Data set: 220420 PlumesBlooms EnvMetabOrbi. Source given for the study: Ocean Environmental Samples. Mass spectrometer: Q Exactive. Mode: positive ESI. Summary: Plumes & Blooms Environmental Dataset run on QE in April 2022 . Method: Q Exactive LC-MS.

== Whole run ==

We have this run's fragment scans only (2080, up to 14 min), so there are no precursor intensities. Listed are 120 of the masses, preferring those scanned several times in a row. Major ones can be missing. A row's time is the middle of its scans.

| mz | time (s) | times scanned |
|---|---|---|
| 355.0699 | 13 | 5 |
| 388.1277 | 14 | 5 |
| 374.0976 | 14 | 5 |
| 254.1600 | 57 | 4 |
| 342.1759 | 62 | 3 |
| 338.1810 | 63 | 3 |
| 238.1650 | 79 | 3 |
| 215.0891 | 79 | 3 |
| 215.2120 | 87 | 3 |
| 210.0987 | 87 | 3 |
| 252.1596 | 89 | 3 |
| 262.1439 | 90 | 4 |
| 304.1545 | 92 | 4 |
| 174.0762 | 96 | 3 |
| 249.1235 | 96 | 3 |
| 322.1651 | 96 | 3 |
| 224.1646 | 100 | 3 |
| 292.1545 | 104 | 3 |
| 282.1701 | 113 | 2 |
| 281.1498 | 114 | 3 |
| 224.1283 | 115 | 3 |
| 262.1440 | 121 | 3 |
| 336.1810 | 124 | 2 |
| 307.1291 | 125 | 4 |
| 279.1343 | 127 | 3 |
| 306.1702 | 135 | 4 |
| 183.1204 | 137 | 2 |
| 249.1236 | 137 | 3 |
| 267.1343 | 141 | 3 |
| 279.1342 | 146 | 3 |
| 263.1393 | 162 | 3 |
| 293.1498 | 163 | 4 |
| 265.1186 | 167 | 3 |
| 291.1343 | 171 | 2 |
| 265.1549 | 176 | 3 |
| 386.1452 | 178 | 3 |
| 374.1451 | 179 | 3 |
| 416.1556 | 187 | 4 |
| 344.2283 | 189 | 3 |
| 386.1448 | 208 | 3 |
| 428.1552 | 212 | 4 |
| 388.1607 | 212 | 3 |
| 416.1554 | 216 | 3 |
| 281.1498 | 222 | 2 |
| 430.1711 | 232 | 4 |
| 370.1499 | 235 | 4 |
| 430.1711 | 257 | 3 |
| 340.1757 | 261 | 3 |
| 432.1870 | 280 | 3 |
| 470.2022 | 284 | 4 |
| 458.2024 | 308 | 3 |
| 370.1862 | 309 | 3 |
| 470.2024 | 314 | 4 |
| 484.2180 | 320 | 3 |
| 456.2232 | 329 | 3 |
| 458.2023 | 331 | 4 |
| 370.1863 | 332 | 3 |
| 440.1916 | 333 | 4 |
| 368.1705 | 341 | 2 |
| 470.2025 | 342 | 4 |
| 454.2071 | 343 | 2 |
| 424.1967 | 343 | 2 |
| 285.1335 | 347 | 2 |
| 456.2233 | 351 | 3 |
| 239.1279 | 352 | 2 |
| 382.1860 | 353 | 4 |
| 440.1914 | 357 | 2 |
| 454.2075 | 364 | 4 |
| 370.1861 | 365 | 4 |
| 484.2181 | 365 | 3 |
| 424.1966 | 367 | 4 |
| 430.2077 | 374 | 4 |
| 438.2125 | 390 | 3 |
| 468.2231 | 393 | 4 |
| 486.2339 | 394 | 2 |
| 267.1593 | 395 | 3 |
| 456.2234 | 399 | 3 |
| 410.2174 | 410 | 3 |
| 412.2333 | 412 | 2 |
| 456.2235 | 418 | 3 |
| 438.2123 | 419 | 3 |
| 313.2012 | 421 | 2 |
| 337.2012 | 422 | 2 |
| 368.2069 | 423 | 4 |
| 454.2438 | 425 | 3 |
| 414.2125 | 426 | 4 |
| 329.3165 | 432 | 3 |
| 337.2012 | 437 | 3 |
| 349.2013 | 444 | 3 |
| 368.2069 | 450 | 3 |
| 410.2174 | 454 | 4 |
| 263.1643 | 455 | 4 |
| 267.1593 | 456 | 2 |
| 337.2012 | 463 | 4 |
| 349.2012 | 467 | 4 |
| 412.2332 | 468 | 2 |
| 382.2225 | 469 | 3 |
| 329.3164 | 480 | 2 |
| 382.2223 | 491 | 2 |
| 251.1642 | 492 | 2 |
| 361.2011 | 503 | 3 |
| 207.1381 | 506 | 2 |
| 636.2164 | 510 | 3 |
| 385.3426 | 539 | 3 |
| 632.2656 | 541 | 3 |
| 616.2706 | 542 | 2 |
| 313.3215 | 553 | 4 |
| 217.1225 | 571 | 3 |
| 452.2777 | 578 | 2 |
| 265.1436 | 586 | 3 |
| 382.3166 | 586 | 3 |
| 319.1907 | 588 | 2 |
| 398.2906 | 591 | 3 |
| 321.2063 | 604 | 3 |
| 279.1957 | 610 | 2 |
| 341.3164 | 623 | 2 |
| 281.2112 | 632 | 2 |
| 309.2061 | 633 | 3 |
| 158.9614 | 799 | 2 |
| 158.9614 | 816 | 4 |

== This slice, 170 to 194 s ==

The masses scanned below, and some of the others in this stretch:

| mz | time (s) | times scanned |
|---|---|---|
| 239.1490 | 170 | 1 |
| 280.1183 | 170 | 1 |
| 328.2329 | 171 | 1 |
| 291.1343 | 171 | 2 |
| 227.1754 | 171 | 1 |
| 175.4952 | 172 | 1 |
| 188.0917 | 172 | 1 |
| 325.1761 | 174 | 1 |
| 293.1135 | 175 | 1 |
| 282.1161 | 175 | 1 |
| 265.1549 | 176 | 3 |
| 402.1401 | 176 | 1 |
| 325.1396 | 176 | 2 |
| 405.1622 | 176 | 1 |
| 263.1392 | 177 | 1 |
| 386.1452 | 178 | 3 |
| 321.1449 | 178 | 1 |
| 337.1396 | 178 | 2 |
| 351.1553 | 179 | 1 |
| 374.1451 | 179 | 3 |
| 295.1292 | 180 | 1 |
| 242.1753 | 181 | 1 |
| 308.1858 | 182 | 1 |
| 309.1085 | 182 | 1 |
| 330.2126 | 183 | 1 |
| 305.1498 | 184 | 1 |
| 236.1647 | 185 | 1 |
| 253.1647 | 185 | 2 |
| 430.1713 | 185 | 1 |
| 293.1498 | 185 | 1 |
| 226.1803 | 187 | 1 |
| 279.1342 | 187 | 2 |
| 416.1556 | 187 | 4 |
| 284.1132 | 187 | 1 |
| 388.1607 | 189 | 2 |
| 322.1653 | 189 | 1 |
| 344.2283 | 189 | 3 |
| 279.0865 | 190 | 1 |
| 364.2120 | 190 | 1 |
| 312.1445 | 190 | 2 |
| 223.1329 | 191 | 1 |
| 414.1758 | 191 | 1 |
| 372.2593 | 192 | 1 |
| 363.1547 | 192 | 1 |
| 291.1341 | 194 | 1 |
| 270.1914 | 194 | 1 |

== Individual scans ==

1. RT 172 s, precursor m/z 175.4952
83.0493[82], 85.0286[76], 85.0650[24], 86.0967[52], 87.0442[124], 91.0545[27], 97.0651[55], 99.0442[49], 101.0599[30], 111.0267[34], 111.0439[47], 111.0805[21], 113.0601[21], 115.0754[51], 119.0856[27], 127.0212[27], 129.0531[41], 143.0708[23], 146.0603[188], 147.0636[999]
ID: Likely siloxane background ion. (p = 0.95)

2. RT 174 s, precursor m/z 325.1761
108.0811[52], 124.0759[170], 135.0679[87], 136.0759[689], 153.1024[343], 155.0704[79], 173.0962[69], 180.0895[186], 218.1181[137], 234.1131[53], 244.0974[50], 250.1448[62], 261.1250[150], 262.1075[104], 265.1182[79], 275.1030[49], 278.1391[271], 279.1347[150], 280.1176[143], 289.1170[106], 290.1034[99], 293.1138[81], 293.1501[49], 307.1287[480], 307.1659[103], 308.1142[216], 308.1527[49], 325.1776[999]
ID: Tentative composition C16H25N2O5+. (p = 0.60).
Fragment ions:
- 325.1776 = C16H25N2O5+ precursor
- 307.1659 = C16H23N2O4+ (H2O lost)
- 293.1501 = C15H21N2O4+ (CH4O lost)
- 280.1176 = C14H18NO5+ (C2H7N lost)
- 279.1347 = C14H19N2O4+ (C2H6O lost)
- 278.1391 = C15H20NO4+ (CH5NO lost)
- 265.1182 = C13H17N2O4+ (C3H8O lost)
- 262.1075 = C14H16NO4+
- 250.1448 = C14H20NO3+ (C2H5NO2 lost)
- 244.0974 = C14H14NO3+
- 234.1131 = C13H16NO3+ (C3H9NO2 lost)
- 218.1181 = C13H16NO2+ (C3H9NO3 lost)
- 180.0895 = C9H12N2O2+•
- 173.0962 = C12H13O+ (C4H12N2O4 lost)
- 155.0704 = C8H11O3+ (C8H14N2O2 lost)
- 153.1024 = C8H13N2O+ (C8H12O4 lost)
- 136.0759 = C8H10NO+ (C8H15NO4 lost)
- 135.0679 = C8H9NO+•
- 124.0759 = C7H10NO+
- 108.0811 = C7H10N+

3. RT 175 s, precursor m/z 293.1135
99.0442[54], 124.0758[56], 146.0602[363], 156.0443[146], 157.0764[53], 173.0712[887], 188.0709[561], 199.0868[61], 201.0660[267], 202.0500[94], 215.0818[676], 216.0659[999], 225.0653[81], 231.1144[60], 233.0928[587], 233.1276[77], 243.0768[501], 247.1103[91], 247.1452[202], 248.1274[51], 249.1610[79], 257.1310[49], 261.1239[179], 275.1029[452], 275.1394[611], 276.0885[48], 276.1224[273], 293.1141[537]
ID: C14H17N2O5+; most likely C14H16N2O5 as [M+H]+. No structure assigned. (p = 0.85).
Fragment ions:
- 293.1141 = C14H17N2O5+ precursor
- 275.1029 = C14H15N2O4+ (H2O lost)
- 243.0768 = C13H11N2O3+
- 233.0928 = C12H13N2O3+ (C2H4O2 lost)
- 225.0653 = C13H9N2O2+
- 216.0659 = C12H10NO3+ (C2H7NO2 lost)
- 215.0818 = C12H11N2O2+ (C2H6O3 lost)
- 202.0500 = C11H8NO3+ (C3H9NO2 lost)
- 201.0660 = C11H9N2O2+ (C3H8O3 lost)
- 199.0868 = C12H11N2O+ (C2H6O4 lost)
- 188.0709 = C11H10NO2+ (C3H7NO3 lost)
- 173.0712 = C10H9N2O+ (C4H8O4 lost)
- 157.0764 = C10H9N2+ (C4H8O5 lost)
- 156.0443 = C10H6NO+ (C4H11NO4 lost)
- 146.0602 = C9H8NO+ (C5H9NO4 lost)
- 124.0758 = C7H10NO+ (C7H7NO4 lost)
- 99.0442 = C5H7O2+ (C9H10N2O3 lost)

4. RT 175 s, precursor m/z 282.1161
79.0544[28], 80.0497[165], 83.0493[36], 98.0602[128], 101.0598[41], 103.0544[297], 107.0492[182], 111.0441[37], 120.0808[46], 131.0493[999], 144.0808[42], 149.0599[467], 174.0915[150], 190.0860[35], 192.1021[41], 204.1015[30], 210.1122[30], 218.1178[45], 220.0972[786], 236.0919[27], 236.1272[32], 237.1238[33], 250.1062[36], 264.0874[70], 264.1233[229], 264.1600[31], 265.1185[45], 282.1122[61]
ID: C14H20NO3S+; most likely C14H20NO3S as [M]+. No structure assigned. (p = 0.84).
Chance of each structure for C14H20NO3S [M]+:
- C[S+](C)CCC(=O)NC(Cc1ccccc1)C(=O)O (in silico): 0.16
- something else: 0.84
Fragment ions:
- 220.0972 = C12H14NO3+ (C2H6S lost)
- 218.1178 = C13H16NO2+ (CH4OS lost)
- 192.1021 = C11H14NO2+ (C3H6OS lost)
- 174.0915 = C11H12NO+ (C3H8O2S lost)
- 149.0599 = C9H9O2+ (C5H11NOS lost)
- 144.0808 = C10H10N+ (C4H10O3S lost)
- 131.0493 = C9H7O+ (C5H13NO2S lost)
- 120.0808 = C8H10N+ (C6H10O3S lost)
- 107.0492 = C7H7O+ (C7H13NO2S lost)
- 103.0544 = C8H7+ (C6H13NO3S lost)
- 101.0598 = C5H9O2+ (C9H11NOS lost)
- 98.0602 = C5H8NO+ (C9H12O2S lost)
- 80.0497 = C5H6N+

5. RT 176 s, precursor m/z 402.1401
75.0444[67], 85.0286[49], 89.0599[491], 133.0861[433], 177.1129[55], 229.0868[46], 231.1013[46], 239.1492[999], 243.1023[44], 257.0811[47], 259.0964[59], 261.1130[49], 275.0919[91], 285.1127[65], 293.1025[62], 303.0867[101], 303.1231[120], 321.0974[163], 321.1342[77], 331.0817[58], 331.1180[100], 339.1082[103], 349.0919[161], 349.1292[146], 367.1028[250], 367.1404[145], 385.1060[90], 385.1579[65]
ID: C17H24NO10+; most likely C17H20O10 as [M+NH4]+. No structure assigned. (p = 0.94).
Fragment ions:
- 367.1028 = C17H19O9+ (H2O + NH3 lost)
- 349.0919 = C17H17O8+ (2 H2O + NH3 lost)
- 339.1082 = C16H19O8+ (CH5NO2 lost)
- 331.0817 = C17H15O7+
- 321.0974 = C16H17O7+
- 303.0867 = C16H15O6+
- 293.1025 = C15H17O6+ (C2H7NO4 lost)
- 275.0919 = C15H15O5+
- 261.1130 = C15H17O4+ (C2H7NO6 lost)
- 259.0964 = C15H15O4+
- 257.0811 = C15H13O4+
- 243.1023 = C15H15O3+
- 231.1013 = C14H15O3+ (C3H9NO7 lost)
- 229.0868 = C14H13O3+
- 177.1129 = C8H17O4+
- 133.0861 = C6H13O3+
- 89.0599 = C4H9O2+
- 85.0286 = C4H5O2+
- 75.0444 = C3H7O2+

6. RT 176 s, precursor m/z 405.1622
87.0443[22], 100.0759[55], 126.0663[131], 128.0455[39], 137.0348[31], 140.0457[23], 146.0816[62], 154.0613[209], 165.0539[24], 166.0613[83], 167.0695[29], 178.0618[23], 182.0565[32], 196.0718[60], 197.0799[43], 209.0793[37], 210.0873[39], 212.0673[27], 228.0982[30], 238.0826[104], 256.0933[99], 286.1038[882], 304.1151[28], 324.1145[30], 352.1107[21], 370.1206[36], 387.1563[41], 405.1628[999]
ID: Low-mass fragments fit 154.0613 C6H8N3O2+, 146.0816 C6H12NO3+, 126.0663 C5H8N3O+, 100.0759 C5H10NO+. Tentative formulas, best first: C15H25N4O9+ 0.22. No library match.

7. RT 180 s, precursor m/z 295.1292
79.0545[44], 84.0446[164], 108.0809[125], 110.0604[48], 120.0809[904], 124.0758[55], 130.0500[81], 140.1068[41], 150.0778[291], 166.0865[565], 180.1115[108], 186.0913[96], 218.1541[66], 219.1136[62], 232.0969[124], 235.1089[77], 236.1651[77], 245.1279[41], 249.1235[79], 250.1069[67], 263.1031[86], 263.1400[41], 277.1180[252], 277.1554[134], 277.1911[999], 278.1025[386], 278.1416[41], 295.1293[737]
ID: Composition C14H19N2O5+; not identified further. (p = 1.00). Likely class: Carboxylic acids and derivatives.
Fragment ions:
- 295.1293 = C14H19N2O5+ precursor
- 278.1025 = C14H16NO5+ (NH3 lost)
- 277.1180 = C14H17N2O4+ (H2O lost)
- 263.1031 = C13H15N2O4+ (CH4O lost)
- 250.1069 = C13H16NO4+ (CH3NO lost)
- 249.1235 = C13H17N2O3+ (CH2O2 lost)
- 235.1089 = C12H15N2O3+ (C2H4O2 lost)
- 232.0969 = C13H14NO3+ (CH5NO2 lost)
- 219.1136 = C12H15N2O2+ (C2H4O3 lost)
- 186.0913 = C12H12NO+ (C2H7NO4 lost)
- 166.0865 = C9H12NO2+ (C5H7NO3 lost)
- 140.1068 = C8H14NO+ (C6H5NO4 lost)
- 130.0500 = C5H8NO3+ (C9H11NO2 lost)
- 124.0758 = C7H10NO+ (C7H9NO4 lost)
- 120.0809 = C8H10N+ (C6H9NO5 lost)
- 110.0604 = C6H8NO+ (C8H11NO4 lost)
- 108.0809 = C7H10N+ (C7H9NO5 lost)
- 84.0446 = C4H6NO+
- 79.0545 = C6H7+

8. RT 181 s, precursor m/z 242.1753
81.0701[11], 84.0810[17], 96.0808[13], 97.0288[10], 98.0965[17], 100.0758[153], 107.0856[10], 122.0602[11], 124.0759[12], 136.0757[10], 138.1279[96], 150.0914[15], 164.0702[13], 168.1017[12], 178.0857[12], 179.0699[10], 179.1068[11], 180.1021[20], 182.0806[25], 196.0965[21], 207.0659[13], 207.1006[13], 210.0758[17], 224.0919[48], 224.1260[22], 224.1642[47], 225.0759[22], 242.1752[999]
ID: C13H24NO3+; most likely C13H23NO3 as [M+H]+. No structure assigned. (p = 0.84).
Fragment ions:
- 242.1752 = C13H24NO3+ precursor
- 224.1642 = C13H22NO2+ (H2O lost)
- 180.1021 = C10H14NO2+
- 179.1068 = C11H15O2+
- 168.1017 = C9H14NO2+ (C4H10O lost)
- 138.1279 = C9H16N+ (C4H8O3 lost)
- 124.0759 = C7H10NO+ (C6H14O2 lost)
- 122.0602 = C7H8NO+
- 107.0856 = C8H11+ (C5H13NO3 lost)
- 100.0758 = C5H10NO+ (C8H14O2 lost)
- 98.0965 = C6H12N+ (C7H12O3 lost)
- 97.0288 = C5H5O2+ (C8H19NO lost)
- 96.0808 = C6H10N+ (C7H14O3 lost)
- 84.0810 = C5H10N+ (C8H14O3 lost)
- 81.0701 = C6H9+ (C7H15NO3 lost)

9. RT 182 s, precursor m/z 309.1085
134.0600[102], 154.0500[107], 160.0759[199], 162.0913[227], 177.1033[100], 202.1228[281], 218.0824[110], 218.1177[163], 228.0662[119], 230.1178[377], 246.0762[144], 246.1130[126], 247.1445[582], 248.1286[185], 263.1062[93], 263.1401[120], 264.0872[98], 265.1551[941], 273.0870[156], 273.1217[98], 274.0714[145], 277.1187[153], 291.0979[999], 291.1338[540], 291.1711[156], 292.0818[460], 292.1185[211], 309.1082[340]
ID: Tentative composition C14H17N2O6+.

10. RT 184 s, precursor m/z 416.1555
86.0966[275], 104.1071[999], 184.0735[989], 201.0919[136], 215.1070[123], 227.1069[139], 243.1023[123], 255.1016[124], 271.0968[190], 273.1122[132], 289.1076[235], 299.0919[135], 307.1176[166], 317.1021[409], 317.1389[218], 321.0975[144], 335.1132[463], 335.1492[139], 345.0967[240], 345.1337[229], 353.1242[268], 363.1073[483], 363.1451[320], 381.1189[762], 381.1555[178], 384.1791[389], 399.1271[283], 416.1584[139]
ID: Losses from the precursor: H2O + NH3 to 381.1189. Tentative formulas, best first: C18H26NO10+ 0.81. Under C18H26NO10+: assigned ions: 381.1189 C18H21O9+, 363.1073 C18H19O8+, 353.1242 C17H21O8+, 345.0967 C18H17O7+, 335.1132 C17H19O7+, 321.0975 C16H17O7+, 317.1021 C17H17O6+, 307.1176 C16H19O6+, 299.0919 C17H15O5+, 289.1076 C16H17O5+, 273.1122 C16H17O4+, 271.0968 C16H15O4+, 255.1016 C16H15O3+, 243.1023 C15H15O3+, 227.1069 C15H15O2+, 215.1070 C14H15O2+, 201.0919 C13H13O2+. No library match.

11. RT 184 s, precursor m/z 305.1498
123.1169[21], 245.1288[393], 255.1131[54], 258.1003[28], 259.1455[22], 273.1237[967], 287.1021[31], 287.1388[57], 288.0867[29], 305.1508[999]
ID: Composition C16H21N2O4+; not identified further. (p = 1.00).
Fragment ions:
- 305.1508 = C16H21N2O4+ precursor
- 287.1388 = C16H19N2O3+ (H2O lost)
- 273.1237 = C15H17N2O3+ (CH4O lost)
- 255.1131 = C15H15N2O2+
- 245.1288 = C14H17N2O2+ (C2H4O2 lost)

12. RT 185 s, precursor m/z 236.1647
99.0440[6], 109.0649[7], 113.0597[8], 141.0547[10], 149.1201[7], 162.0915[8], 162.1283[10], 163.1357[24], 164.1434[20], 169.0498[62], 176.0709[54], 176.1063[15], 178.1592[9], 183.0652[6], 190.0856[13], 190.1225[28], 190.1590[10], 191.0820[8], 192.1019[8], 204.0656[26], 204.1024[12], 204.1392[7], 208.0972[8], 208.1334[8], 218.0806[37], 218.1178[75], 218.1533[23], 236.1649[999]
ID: Composition C14H22NO2+; not identified further.

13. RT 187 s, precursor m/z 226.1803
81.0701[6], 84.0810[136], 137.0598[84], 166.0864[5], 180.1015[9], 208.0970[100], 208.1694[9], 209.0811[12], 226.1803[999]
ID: Tentative composition C13H24NO2+.

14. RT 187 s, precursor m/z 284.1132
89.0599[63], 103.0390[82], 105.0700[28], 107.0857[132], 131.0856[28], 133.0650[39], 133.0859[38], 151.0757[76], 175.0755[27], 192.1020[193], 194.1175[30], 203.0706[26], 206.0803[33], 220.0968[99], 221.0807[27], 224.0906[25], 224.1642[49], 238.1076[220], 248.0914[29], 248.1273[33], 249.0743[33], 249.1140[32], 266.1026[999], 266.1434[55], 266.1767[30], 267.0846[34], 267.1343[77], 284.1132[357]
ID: C13H18NO6+; most likely C13H17NO6 as [M+H]+. No structure assigned. (p = 0.94).
Fragment ions:
- 284.1132 = C13H18NO6+ precursor
- 266.1026 = C13H16NO5+ (H2O lost)
- 238.1076 = C12H16NO4+ (CH2O2 lost)
- 220.0968 = C12H14NO3+ (CH2O2 + H2O lost)
- 192.1020 = C11H14NO2+ (C2H4O4 lost)
- 151.0757 = C9H11O2+ (C4H7NO4 lost)
- 107.0857 = C8H11+ (C5H7NO6 lost)
- 103.0390 = C4H7O3+ (C9H11NO3 lost)
- 89.0599 = C4H9O2+ (C9H9NO4 lost)

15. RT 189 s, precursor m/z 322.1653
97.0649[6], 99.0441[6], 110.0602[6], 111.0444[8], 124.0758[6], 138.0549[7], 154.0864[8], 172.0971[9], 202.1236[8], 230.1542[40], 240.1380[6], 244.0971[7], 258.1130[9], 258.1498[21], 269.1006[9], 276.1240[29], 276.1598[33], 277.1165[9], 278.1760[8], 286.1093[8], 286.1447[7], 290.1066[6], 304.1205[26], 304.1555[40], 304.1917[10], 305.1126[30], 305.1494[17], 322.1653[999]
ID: C17H24NO5+; most likely C17H23NO5 as [M+H]+. No structure assigned. (p = 0.86).
Fragment ions:
- 322.1653 = C17H24NO5+ precursor
- 304.1555 = C17H22NO4+ (H2O lost)
- 286.1447 = C17H20NO3+ (2 H2O lost)
- 278.1760 = C16H24NO3+ (CO2 lost)
- 276.1598 = C16H22NO3+ (CH2O2 lost)
- 276.1240 = C15H18NO4+ (C2H6O lost)
- 258.1498 = C16H20NO2+ (CH2O2 + H2O lost)
- 258.1130 = C15H16NO3+
- 244.0971 = C14H14NO3+
- 240.1380 = C16H18NO+
- 230.1542 = C15H20NO+ (C2H4O4 lost)
- 202.1236 = C13H16NO+ (C4H8O4 lost)
- 172.0971 = C8H14NO3+ (C9H10O2 lost)
- 154.0864 = C8H12NO2+ (C9H12O3 lost)
- 138.0549 = C7H8NO2+ (C10H16O3 lost)
- 124.0758 = C7H10NO+ (C10H14O4 lost)
- 111.0444 = C6H7O2+
- 110.0602 = C6H8NO+
- 99.0441 = C5H7O2+
- 97.0649 = C6H9O+

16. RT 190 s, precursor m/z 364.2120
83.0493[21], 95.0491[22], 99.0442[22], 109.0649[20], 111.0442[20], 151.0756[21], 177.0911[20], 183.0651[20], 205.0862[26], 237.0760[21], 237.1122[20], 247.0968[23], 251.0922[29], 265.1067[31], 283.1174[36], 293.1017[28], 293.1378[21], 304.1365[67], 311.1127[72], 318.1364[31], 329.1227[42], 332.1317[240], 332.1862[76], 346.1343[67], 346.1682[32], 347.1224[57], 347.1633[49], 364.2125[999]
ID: Tentative composition C20H30NO5+.

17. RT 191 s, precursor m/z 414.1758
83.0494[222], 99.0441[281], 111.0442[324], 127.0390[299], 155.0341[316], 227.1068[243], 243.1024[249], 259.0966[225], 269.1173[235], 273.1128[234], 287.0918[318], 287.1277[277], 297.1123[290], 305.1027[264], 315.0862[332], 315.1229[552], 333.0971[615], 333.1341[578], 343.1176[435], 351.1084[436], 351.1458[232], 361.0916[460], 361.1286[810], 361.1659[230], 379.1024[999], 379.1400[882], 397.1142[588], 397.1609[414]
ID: C19H28NO9+; most likely C19H24O9 as [M+NH4]+. No structure assigned. (p = 0.97).
Fragment ions:
- 379.1400 = C19H23O8+ (H2O + NH3 lost)
- 361.1286 = C19H21O7+ (2 H2O + NH3 lost)
- 351.1084 = C17H19O8+
- 343.1176 = C19H19O6+
- 333.1341 = C18H21O6+
- 333.0971 = C17H17O7+
- 315.1229 = C18H19O5+
- 315.0862 = C17H15O6+
- 305.1027 = C16H17O6+
- 297.1123 = C18H17O4+
- 287.1277 = C17H19O4+
- 287.0918 = C16H15O5+
- 273.1128 = C16H17O4+
- 269.1173 = C17H17O3+
- 227.1068 = C15H15O2+
- 155.0341 = C7H7O4+
- 127.0390 = C6H7O3+
- 111.0442 = C6H7O2+
- 99.0441 = C5H7O2+
- 83.0494 = C5H7O+

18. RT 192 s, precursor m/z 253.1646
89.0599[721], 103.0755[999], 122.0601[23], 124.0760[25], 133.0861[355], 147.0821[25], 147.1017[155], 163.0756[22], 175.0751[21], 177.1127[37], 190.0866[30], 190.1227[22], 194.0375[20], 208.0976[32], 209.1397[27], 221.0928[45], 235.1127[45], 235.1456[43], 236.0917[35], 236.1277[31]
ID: [M+H]+ of C11H24O6; a weak lead is 2,5,8,11,14-Pentaoxahexadecan-16-ol, COCCOCCOCCOCCOCCO or something close to it. (p = 0.56).
Chance of each structure for C11H24O6 [M+H]+:
- 2,5,8,11,14-Pentaoxahexadecan-16-ol, COCCOCCOCCOCCOCCO: 0.21
- something else: 0.79
Fragment ions:
- 147.1017 = C7H15O3+ (C4H10O3 lost)
- 133.0861 = C6H13O3+ (C5H12O3 lost)
- 103.0755 = C5H11O2+ (C6H14O4 lost)
- 89.0599 = C4H9O2+ (C7H16O4 lost)

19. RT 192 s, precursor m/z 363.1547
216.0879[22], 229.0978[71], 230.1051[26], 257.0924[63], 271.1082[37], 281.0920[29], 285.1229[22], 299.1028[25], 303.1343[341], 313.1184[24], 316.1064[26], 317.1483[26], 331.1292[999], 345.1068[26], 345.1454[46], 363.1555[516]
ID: C18H23N2O6+; most likely C18H22N2O6 as [M+H]+. No structure assigned. (p = 0.98).
Fragment ions:
- 363.1555 = C18H23N2O6+ precursor
- 345.1454 = C18H21N2O5+ (H2O lost)
- 331.1292 = C17H19N2O5+ (CH4O lost)
- 303.1343 = C16H19N2O4+ (C2H4O2 lost)
- 257.0924 = C14H13N2O3+ (C4H10O3 lost)
- 229.0978 = C13H13N2O2+ (C5H10O4 lost)

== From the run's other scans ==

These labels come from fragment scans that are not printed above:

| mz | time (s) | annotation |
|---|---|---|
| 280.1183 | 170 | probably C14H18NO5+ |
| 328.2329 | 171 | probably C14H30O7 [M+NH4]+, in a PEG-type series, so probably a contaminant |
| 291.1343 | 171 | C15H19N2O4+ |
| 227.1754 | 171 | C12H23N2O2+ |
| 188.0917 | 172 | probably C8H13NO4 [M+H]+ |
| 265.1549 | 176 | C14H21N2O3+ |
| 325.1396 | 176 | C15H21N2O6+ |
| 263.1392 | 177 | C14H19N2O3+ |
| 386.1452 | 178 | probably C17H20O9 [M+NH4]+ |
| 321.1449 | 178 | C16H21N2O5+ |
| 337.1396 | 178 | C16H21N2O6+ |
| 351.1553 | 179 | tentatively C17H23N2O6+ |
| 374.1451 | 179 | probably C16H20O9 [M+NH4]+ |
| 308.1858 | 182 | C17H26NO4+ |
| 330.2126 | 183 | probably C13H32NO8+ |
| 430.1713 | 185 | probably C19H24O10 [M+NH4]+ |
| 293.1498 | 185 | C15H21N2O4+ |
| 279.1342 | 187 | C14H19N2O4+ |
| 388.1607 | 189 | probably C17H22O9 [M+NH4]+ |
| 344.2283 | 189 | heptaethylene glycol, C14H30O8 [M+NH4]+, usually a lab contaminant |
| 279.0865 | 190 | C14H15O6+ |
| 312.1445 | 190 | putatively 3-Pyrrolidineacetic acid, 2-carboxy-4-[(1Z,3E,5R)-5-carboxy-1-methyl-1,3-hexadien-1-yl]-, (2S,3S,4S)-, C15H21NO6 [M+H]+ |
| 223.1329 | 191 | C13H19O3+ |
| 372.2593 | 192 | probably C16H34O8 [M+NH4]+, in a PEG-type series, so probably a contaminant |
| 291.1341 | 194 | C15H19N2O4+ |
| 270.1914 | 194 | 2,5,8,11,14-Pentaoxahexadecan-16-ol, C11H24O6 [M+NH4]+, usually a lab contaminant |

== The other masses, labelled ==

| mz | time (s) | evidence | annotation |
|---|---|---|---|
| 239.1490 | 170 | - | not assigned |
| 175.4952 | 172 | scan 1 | probably a siloxane background ion |
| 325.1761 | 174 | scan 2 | tentatively C16H25N2O5+ |
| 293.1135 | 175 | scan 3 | probably C14H16N2O5 [M+H]+ |
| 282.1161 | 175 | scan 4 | probably C14H20NO3S [M]+ |
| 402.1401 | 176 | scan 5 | probably C17H20O10 [M+NH4]+ |
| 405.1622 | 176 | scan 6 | not assigned |
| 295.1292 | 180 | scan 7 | C14H19N2O5+ |
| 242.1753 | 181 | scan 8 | probably C13H23NO3 [M+H]+ |
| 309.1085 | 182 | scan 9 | tentatively C14H17N2O6+ |
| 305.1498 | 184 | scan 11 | C16H21N2O4+ |
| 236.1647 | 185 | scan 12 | probably C14H22NO2+ |
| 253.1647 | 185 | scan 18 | tentatively 2,5,8,11,14-Pentaoxahexadecan-16-ol or an isomer, C11H24O6 [M+H]+, usually a lab contaminant |
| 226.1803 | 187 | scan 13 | tentatively C13H24NO2+ |
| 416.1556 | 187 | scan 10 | not assigned |
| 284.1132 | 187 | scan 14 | probably C13H17NO6 [M+H]+ |
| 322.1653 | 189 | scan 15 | probably C17H23NO5 [M+H]+ |
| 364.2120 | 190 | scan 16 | tentatively C20H30NO5+ |
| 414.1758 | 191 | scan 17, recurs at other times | probably C19H24O9 [M+NH4]+ (perhaps background, or a peak's tail) |
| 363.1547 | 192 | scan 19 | probably C18H22N2O6 [M+H]+ |